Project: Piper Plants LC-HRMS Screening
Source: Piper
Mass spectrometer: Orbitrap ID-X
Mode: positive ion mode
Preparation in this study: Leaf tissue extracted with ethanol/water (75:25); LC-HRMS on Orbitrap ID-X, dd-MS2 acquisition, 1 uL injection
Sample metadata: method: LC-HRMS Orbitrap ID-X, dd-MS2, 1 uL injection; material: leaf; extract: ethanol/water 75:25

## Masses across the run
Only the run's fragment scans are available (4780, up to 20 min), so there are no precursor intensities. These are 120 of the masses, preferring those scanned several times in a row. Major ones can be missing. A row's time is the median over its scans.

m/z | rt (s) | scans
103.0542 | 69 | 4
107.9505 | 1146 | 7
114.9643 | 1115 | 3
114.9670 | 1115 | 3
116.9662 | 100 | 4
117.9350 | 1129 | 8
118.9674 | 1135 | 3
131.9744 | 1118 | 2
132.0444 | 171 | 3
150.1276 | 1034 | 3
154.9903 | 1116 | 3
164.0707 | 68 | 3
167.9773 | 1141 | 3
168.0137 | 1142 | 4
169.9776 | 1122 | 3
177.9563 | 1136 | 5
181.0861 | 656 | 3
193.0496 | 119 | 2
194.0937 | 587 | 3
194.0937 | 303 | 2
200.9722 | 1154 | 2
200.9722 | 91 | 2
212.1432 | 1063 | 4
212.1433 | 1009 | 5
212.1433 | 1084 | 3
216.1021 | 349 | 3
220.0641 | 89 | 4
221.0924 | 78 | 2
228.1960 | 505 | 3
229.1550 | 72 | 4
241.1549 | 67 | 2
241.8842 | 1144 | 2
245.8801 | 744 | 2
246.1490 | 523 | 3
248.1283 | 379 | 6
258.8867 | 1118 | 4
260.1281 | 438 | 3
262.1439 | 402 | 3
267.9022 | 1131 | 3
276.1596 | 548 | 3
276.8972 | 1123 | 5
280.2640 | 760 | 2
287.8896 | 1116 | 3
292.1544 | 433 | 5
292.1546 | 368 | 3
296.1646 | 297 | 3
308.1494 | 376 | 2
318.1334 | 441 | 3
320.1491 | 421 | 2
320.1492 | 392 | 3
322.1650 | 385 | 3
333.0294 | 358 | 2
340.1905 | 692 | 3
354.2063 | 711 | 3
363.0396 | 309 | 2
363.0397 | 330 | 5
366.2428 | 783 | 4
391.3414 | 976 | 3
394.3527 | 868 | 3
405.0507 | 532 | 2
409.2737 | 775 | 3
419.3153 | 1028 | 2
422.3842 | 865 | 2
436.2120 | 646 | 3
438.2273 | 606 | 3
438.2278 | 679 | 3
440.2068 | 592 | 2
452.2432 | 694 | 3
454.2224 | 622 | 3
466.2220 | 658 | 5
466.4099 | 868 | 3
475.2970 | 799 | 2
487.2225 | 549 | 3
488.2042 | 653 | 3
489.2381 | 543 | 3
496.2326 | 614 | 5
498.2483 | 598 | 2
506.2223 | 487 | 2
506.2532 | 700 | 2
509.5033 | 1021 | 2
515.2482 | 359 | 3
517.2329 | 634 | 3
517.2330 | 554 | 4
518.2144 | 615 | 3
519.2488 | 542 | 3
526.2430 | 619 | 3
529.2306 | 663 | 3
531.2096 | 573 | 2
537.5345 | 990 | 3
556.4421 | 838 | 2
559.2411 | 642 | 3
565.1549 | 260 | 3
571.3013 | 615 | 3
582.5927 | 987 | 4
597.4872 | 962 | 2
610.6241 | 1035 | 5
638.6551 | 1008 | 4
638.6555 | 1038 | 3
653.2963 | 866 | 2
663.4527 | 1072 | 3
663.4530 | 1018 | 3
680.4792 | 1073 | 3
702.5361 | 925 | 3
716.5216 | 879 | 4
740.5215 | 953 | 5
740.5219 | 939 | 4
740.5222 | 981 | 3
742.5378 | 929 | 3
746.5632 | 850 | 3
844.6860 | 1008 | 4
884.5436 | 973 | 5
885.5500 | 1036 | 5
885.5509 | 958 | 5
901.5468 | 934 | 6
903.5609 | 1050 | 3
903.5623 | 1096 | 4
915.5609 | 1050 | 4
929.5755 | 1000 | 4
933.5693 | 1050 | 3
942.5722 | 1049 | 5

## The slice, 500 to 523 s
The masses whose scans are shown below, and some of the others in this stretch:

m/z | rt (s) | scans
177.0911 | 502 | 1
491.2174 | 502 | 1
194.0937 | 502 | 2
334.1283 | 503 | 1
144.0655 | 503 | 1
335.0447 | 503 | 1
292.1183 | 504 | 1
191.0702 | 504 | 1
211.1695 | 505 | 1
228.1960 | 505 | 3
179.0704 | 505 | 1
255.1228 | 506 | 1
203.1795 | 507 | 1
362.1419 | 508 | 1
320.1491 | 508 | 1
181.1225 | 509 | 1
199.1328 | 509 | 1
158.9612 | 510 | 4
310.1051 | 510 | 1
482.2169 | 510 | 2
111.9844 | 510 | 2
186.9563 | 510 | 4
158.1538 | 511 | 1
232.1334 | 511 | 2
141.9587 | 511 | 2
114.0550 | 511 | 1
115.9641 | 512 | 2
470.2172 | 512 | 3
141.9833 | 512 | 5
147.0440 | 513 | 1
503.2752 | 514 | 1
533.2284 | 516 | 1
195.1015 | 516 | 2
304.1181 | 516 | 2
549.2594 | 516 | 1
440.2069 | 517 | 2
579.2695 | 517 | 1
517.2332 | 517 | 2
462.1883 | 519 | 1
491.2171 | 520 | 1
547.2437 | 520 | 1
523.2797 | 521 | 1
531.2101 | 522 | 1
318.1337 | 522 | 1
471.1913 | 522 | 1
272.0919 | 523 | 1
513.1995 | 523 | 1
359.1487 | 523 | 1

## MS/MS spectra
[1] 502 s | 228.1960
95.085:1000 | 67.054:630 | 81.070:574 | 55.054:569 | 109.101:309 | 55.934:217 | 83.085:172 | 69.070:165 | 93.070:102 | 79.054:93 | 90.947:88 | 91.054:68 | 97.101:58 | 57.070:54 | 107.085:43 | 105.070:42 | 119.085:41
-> Ion formula C13H26NO2+; adduct and structure open.
Peaks: 55.054 = C4H7+; 57.070 = C4H9+; 67.054 = C5H7+; 69.070 = C5H9+; 79.054 = C6H7+; 81.070 = C6H9+; 83.085 = C6H11+; 91.054 = C7H7+; 93.070 = C7H9+; 95.085 = C7H11+; 97.101 = C7H13+; 105.070 = C8H9+; 107.085 = C8H11+; 109.101 = C8H13+; 119.085 = C9H11+

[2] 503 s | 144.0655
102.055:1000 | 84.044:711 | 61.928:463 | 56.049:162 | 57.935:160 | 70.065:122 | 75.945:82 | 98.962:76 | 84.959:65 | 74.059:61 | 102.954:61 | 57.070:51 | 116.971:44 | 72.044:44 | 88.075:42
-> Ion C6H10NO3+, likely [M+H]+ of C6H9NO3; structure open.
Peaks: 56.049 = C3H6N+ (loss of C3H4O3); 57.070 = C4H9+ (loss of C2HNO3); 70.065 = C4H8N+ (loss of C2H2O3); 72.044 = C3H6NO+ (loss of C3H4O2); 74.059 = C3H8NO+ (loss of C3H2O2); 84.044 = C4H6NO+ (loss of C2H4O2); 88.075 = C4H10NO+ (loss of C2O2); 102.055 = C4H8NO2+ (loss of C2H2O)

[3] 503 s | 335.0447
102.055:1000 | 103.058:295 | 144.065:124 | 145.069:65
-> By mass alone: 102.055 C4H8NO2+.

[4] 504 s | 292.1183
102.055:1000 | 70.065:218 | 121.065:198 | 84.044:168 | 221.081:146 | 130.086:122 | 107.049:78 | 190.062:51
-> Ion C15H18NO5+, likely [M+H]+ of C15H17NO5; structure open. A better scan would help confirm this.
Peaks: 70.065 = C4H8N+; 84.044 = C4H6NO+; 102.055 = C4H8NO2+; 107.049 = C7H7O+; 121.065 = C8H9O+; 130.086 = C6H12NO2+; 221.081 = C12H13O4+ (loss of C3H5NO)
Structure candidates for C15H17NO5 [M+H]+, most likely first: COc1cc(CCC(=O)N2CCC3OC3C2=O)ccc1O 0.25; COc1ccc(CCC(=O)N2CCC3OC3C2=O)cc1O (in silico) 0.03; not listed 0.72

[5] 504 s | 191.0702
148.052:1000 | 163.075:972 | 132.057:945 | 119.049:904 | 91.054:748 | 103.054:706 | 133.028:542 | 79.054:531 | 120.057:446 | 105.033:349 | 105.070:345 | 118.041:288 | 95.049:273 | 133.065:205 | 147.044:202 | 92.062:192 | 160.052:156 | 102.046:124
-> Ion formula C11H11O3+; adduct and structure open. Class: Cinnamic acids and derivatives.
Peaks: 79.054 = C6H7+; 91.054 = C7H7+; 92.062 = C7H8+•; 95.049 = C6H7O+ (loss of C5H4O2); 102.046 = C8H6+•; 103.054 = C8H7+ (loss of C3H4O3); 105.033 = C7H5O+ (loss of C4H6O2); 105.070 = C8H9+ (loss of C3H2O3); 118.041 = C8H6O+•; 119.049 = C8H7O+ (loss of C3H4O2); 120.057 = C8H8O+•; 132.057 = C9H8O+•; 133.028 = C8H5O2+ (loss of C3H6O); 133.065 = C9H9O+ (loss of C2H2O2); 147.044 = C9H7O2+ (loss of C2H4O); 148.052 = C9H8O2+•; 160.052 = C10H8O2+•; 163.075 = C10H11O2+ (loss of CO)

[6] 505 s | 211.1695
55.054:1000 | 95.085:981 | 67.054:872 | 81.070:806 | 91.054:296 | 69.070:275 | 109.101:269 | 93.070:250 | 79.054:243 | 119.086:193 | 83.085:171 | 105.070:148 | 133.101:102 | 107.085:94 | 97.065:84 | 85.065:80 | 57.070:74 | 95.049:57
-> Probably FA 13:1;O, C13H24O3, as [M+H-H2O]+.
Peaks: 55.054 = C4H7+; 57.070 = C4H9+; 67.054 = C5H7+; 69.070 = C5H9+; 79.054 = C6H7+; 81.070 = C6H9+; 83.085 = C6H11+; 85.065 = C5H9O+; 91.054 = C7H7+; 93.070 = C7H9+; 95.049 = C6H7O+; 95.085 = C7H11+; 97.065 = C6H9O+; 105.070 = C8H9+; 107.085 = C8H11+; 109.101 = C8H13+; 133.101 = C10H13+

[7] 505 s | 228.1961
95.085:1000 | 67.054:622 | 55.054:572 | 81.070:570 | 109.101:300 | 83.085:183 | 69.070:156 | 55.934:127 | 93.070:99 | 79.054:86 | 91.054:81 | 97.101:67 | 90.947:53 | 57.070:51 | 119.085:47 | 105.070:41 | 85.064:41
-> Ion formula C13H26NO2+; adduct and structure open.
Peaks: 55.054 = C4H7+; 57.070 = C4H9+; 67.054 = C5H7+; 69.070 = C5H9+; 79.054 = C6H7+; 81.070 = C6H9+; 83.085 = C6H11+; 85.064 = C5H9O+; 91.054 = C7H7+; 93.070 = C7H9+; 95.085 = C7H11+; 97.101 = C7H13+; 105.070 = C8H9+; 109.101 = C8H13+; 119.085 = C9H11+

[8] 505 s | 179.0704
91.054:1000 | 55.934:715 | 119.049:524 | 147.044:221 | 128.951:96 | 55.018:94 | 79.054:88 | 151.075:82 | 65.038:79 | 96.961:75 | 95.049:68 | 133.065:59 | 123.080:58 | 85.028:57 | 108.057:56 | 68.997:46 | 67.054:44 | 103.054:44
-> Ion formula C10H11O3+; adduct and structure open.
Peaks: 55.018 = C3H3O+; 65.038 = C5H5+; 67.054 = C5H7+; 68.997 = C3HO2+; 79.054 = C6H7+; 85.028 = C4H5O2+ (loss of C6H6O); 91.054 = C7H7+ (loss of C3H4O3); 95.049 = C6H7O+ (loss of C4H4O2); 103.054 = C8H7+ (loss of C2H4O3); 119.049 = C8H7O+ (loss of C2H4O2); 123.080 = C8H11O+ (loss of C2O2); 133.065 = C9H9O+ (loss of CH2O2); 147.044 = C9H7O2+ (loss of CH4O); 151.075 = C9H11O2+ (loss of CO)
Structure candidates for C10H10O3 [M+H]+, most likely first: Coniferyl aldehyde, COc1cc(C=CC=O)ccc1O 0.06; CC=CC1=CC(=O)C(OC)=CC1=O (in silico) 0.05; not listed 0.89

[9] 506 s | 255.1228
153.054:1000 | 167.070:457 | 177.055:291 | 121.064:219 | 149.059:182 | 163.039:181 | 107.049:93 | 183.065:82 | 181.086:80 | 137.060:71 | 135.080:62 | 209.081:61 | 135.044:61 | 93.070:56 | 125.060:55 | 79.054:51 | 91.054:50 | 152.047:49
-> Ion C13H19O5+, likely [M+H]+ of C13H18O5; structure open.
Peaks: 79.054 = C6H7+; 91.054 = C7H7+; 93.070 = C7H9+; 107.049 = C7H7O+; 121.064 = C8H9O+; 125.060 = C7H9O2+; 135.044 = C8H7O2+; 135.080 = C9H11O+; 137.060 = C8H9O2+; 149.059 = C9H9O2+; 153.054 = C8H9O3+; 167.070 = C9H11O3+ (loss of C4H8O2); 177.055 = C10H9O3+; 181.086 = C10H13O3+ (loss of C3H6O2); 183.065 = C9H11O4+ (loss of C4H8O); 209.081 = C11H13O4+ (loss of C2H6O)

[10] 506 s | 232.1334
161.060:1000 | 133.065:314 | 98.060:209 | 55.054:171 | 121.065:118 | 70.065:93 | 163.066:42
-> Ion C14H18NO2+, likely [M+H]+ of C14H17NO2; structure open. Class: Cinnamic acids and derivatives.
Peaks: 55.054 = C4H7+; 70.065 = C4H8N+; 98.060 = C5H8NO+; 121.065 = C8H9O+; 133.065 = C9H9O+ (loss of C5H9NO); 161.060 = C10H9O2+ (loss of C4H9N)

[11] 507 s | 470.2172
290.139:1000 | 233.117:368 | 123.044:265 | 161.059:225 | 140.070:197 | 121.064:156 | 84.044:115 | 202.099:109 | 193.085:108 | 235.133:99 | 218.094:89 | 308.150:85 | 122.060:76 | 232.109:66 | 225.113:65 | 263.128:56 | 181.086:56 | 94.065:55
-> Ion formula probably C26H32NO7+.
Peaks: 84.044 = C4H6NO+; 94.065 = C6H8N+; 121.064 = C8H9O+; 122.060 = C7H8NO+; 123.044 = C7H7O2+; 140.070 = C7H10NO2+; 161.059 = C10H9O2+; 181.086 = C10H13O3+; 193.085 = C11H13O3+; 202.099 = C13H14O2+•; 225.113 = C12H17O4+; 233.117 = C14H17O3+; 235.133 = C14H19O3+; 263.128 = C15H19O4+; 290.139 = C16H20NO4+; 308.150 = C16H22NO5+

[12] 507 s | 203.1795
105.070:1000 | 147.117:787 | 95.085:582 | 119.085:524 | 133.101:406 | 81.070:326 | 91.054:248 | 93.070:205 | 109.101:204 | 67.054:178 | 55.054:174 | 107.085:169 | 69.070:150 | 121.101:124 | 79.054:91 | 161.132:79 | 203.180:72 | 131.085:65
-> Ion formula C15H23+; adduct and structure open.
Peaks: 55.054 = C4H7+; 67.054 = C5H7+; 69.070 = C5H9+; 79.054 = C6H7+; 81.070 = C6H9+; 91.054 = C7H7+; 93.070 = C7H9+; 95.085 = C7H11+; 105.070 = C8H9+ (loss of C7H14); 107.085 = C8H11+ (loss of C7H12); 109.101 = C8H13+ (loss of C7H10); 119.085 = C9H11+ (loss of C6H12); 121.101 = C9H13+ (loss of C6H10); 131.085 = C10H11+ (loss of C5H12); 133.101 = C10H13+ (loss of C5H10); 147.117 = C11H15+ (loss of C4H8); 161.132 = C12H17+ (loss of C3H6); 203.180 = C15H23+ (precursor)

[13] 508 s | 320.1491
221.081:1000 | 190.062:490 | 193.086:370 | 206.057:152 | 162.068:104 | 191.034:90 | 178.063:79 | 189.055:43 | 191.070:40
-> [M+H]+, C17H21NO5, COc1cc(C=CC(=O)N2CCCCC2=O)cc(OC)c1OC, Dihydropiplartine [level 2].
Peaks: 162.068 = C10H10O2+•; 189.055 = C11H9O3+; 190.062 = C11H10O3+•; 193.086 = C11H13O3+; 206.057 = C11H10O4+•; 221.081 = C12H13O4+ (loss of C5H9NO)

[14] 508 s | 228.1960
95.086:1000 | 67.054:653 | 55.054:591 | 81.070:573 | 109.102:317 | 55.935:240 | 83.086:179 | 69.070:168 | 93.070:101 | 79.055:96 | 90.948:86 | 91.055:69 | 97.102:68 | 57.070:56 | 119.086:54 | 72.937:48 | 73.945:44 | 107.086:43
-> Ion formula C13H26NO2+; adduct and structure open.
Peaks: 55.054 = C4H7+; 57.070 = C4H9+; 67.054 = C5H7+; 69.070 = C5H9+; 79.055 = C6H7+; 81.070 = C6H9+; 83.086 = C6H11+; 91.055 = C7H7+; 93.070 = C7H9+; 95.086 = C7H11+; 97.102 = C7H13+; 107.086 = C8H11+; 109.102 = C8H13+; 119.086 = C9H11+

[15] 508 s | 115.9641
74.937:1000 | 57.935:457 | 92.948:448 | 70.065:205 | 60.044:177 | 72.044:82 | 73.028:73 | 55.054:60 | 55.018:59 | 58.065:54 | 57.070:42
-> Reads as nickel adduct ion (NiC2H4NO+).

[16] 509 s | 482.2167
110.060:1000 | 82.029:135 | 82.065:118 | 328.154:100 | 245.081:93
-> Tentative formulas, best first: C27H32NO7+ 0.87; C19H36N3O9S+ 0.08. The first would be C27H31NO7 as [M+H]+. Assuming C27H32NO7+: fragments: 328.154 C19H22NO4+, 245.081 C14H13O4+, 110.060 C6H8NO+, 82.065 C5H8N+, 82.029 C4H4NO+.

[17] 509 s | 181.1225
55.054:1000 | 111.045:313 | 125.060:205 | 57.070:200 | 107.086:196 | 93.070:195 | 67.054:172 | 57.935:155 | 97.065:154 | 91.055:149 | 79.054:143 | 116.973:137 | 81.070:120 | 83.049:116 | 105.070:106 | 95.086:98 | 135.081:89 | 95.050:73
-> Ion C11H17O2+, likely [M+H]+ of C11H16O2; structure open.
Peaks: 55.054 = C4H7+; 57.070 = C4H9+; 67.054 = C5H7+; 79.054 = C6H7+; 81.070 = C6H9+; 83.049 = C5H7O+ (loss of C6H10O); 91.055 = C7H7+ (loss of C4H10O2); 93.070 = C7H9+ (loss of C4H8O2); 95.050 = C6H7O+ (loss of C5H10O); 95.086 = C7H11+ (loss of C4H6O2); 97.065 = C6H9O+ (loss of C5H8O); 105.070 = C8H9+ (loss of C3H8O2); 107.086 = C8H11+ (loss of C3H6O2); 111.045 = C6H7O2+ (loss of C5H10); 125.060 = C7H9O2+ (loss of C4H8)

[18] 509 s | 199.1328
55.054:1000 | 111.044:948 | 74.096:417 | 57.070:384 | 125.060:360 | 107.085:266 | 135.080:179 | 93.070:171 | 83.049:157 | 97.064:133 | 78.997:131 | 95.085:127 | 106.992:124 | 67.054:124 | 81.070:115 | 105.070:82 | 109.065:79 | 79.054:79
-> Ion C11H19O3+, likely [M+H]+ of C11H18O3; structure open.
Peaks: 55.054 = C4H7+; 57.070 = C4H9+; 67.054 = C5H7+; 79.054 = C6H7+; 81.070 = C6H9+; 83.049 = C5H7O+; 93.070 = C7H9+; 95.085 = C7H11+; 97.064 = C6H9O+; 105.070 = C8H9+; 107.085 = C8H11+ (loss of C3H8O3); 109.065 = C7H9O+ (loss of C4H10O2); 111.044 = C6H7O2+ (loss of C5H12O); 125.060 = C7H9O2+ (loss of C4H10O); 135.080 = C9H11O+

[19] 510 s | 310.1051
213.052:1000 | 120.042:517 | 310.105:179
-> Ion formula probably C16H17NNaO4+.
Peaks: 120.042 = C5H7NNaO+; 213.052 = C11H10NaO3+ (loss of C5H7NO); 310.105 = C16H17NNaO4+ (precursor)

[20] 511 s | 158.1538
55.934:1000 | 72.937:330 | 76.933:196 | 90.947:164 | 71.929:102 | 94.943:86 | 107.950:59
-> Likely inorganic or metal-containing ion.

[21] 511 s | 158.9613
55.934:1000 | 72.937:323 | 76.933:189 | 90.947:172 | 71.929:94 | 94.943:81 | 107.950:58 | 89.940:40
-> Likely salt cluster ion.

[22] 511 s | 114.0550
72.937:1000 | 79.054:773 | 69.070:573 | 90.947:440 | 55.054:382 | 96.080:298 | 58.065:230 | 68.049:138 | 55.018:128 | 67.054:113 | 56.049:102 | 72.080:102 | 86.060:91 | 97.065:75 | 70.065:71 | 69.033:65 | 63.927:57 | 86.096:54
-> Ion formula probably C5H8NO2+. Much of the strong signal is not assigned to this ion.

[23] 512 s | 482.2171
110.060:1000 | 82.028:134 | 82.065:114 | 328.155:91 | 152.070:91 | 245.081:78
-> C27H32NO7+ fits the precursor's mass; [M+H]+ of C27H31NO7. Structure not assigned.
Peaks: 82.028 = C4H4NO+; 82.065 = C5H8N+; 110.060 = C6H8NO+; 152.070 = C8H10NO2+; 245.081 = C14H13O4+; 328.155 = C19H22NO4+

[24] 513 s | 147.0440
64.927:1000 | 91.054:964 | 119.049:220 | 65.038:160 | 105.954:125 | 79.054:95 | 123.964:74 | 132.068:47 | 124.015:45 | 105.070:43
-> Ion formula C9H7O2+; adduct and structure open.
Peaks: 65.038 = C5H5+ (loss of C4H2O2); 91.054 = C7H7+ (loss of C2O2); 119.049 = C8H7O+ (loss of CO)

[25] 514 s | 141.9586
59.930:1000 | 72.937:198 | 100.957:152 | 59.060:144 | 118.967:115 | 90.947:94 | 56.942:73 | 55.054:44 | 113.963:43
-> Likely inorganic or metal-containing ion.

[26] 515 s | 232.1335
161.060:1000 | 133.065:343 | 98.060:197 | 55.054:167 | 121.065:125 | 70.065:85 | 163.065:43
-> Ion C14H18NO2+, likely [M+H]+ of C14H17NO2; structure open. Class: Cinnamic acids and derivatives.
Peaks: 55.054 = C4H7+; 70.065 = C4H8N+; 98.060 = C5H8NO+; 121.065 = C8H9O+; 133.065 = C9H9O+ (loss of C5H9NO); 161.060 = C10H9O2+ (loss of C4H9N)

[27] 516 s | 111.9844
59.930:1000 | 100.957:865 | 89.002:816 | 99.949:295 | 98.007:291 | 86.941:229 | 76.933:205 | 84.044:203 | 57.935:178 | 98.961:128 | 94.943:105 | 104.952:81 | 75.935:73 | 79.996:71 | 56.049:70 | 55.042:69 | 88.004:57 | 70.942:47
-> Likely inorganic or metal-containing ion.

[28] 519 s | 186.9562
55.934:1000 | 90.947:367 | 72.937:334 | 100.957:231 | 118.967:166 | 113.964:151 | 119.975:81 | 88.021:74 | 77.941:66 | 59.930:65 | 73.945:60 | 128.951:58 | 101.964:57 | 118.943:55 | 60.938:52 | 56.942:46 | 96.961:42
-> Likely inorganic or metal-containing ion.

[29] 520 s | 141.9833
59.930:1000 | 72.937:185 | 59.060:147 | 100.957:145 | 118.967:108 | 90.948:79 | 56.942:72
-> Likely inorganic or metal-containing ion.

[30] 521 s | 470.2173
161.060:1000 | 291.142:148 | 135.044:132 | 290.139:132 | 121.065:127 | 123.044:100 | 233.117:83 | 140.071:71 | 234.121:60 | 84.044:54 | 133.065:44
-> Ion formula probably C26H32NO7+.
Peaks: 84.044 = C4H6NO+; 121.065 = C8H9O+; 123.044 = C7H7O2+; 133.065 = C9H9O+; 135.044 = C8H7O2+; 140.071 = C7H10NO2+; 161.060 = C10H9O2+; 233.117 = C14H17O3+; 290.139 = C16H20NO4+; 291.142 = C13H23O7+

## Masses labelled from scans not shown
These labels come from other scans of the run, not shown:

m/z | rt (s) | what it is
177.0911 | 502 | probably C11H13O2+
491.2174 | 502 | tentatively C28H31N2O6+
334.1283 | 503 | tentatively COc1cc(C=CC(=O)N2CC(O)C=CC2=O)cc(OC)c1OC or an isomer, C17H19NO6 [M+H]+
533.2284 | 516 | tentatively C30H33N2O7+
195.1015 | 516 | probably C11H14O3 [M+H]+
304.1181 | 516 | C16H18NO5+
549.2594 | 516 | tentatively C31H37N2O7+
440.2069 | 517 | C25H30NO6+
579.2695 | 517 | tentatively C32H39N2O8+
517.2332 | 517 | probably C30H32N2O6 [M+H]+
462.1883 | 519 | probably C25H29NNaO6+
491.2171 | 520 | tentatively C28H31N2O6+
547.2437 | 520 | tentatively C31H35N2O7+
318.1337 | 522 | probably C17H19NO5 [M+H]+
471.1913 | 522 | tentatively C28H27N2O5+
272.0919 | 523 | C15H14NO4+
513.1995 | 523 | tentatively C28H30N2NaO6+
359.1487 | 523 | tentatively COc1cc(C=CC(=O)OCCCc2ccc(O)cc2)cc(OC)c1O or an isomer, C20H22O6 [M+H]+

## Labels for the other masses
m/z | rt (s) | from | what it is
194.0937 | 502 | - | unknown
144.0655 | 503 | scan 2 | probably C6H9NO3 [M+H]+
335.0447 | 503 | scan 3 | unknown
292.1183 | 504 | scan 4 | probably C15H17NO5 [M+H]+
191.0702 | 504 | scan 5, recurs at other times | C11H11O3+ (perhaps background, or a peak's tail)
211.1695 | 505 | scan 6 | likely FA 13:1;O, C13H24O3 [M+H-H2O]+
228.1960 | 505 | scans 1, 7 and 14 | C13H26NO2+
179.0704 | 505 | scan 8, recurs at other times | C10H11O3+ (perhaps background, or a peak's tail)
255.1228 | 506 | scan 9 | probably C13H18O5 [M+H]+
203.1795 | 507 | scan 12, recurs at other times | C15H23+ (perhaps background, or a peak's tail)
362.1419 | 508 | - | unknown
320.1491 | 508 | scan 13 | putatively Dihydropiplartine, C17H21NO5 [M+H]+
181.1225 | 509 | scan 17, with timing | probably [M+H-H2O]+ of the molecule that gives 199.1328 (C11H18O3)
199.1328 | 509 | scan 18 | probably C11H18O3 [M+H]+
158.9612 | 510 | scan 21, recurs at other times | probably a salt cluster ion (perhaps background, or a peak's tail)
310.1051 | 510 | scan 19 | tentatively C16H17NNaO4+
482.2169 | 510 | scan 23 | probably C27H31NO7 [M+H]+
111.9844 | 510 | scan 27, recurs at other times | probably an inorganic or metal-containing ion (perhaps background, or a peak's tail)
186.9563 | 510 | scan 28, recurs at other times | probably an inorganic or metal-containing ion (perhaps background, or a peak's tail)
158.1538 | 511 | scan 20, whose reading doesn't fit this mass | unknown
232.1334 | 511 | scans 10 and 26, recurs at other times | probably C14H17NO2 [M+H]+ (perhaps background, or a peak's tail)
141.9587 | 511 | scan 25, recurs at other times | probably an inorganic or metal-containing ion (perhaps background, or a peak's tail)
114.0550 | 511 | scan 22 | tentatively C5H8NO2+ (the spectrum may be mixed)
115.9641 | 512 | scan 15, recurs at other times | probably a nickel adduct ion (perhaps background, or a peak's tail)
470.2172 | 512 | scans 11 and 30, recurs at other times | tentatively C26H32NO7+ (perhaps background, or a peak's tail)
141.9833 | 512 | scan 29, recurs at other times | probably an inorganic or metal-containing ion (perhaps background, or a peak's tail)
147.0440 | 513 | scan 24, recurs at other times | C9H7O2+ (perhaps background, or a peak's tail)
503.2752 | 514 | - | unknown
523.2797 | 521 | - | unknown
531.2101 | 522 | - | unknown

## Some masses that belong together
- At 509 s, 2 masses probably come from one molecule, C11H18O3: 199.1328 [M+H]+ and 181.1225 [M+H-H2O]+.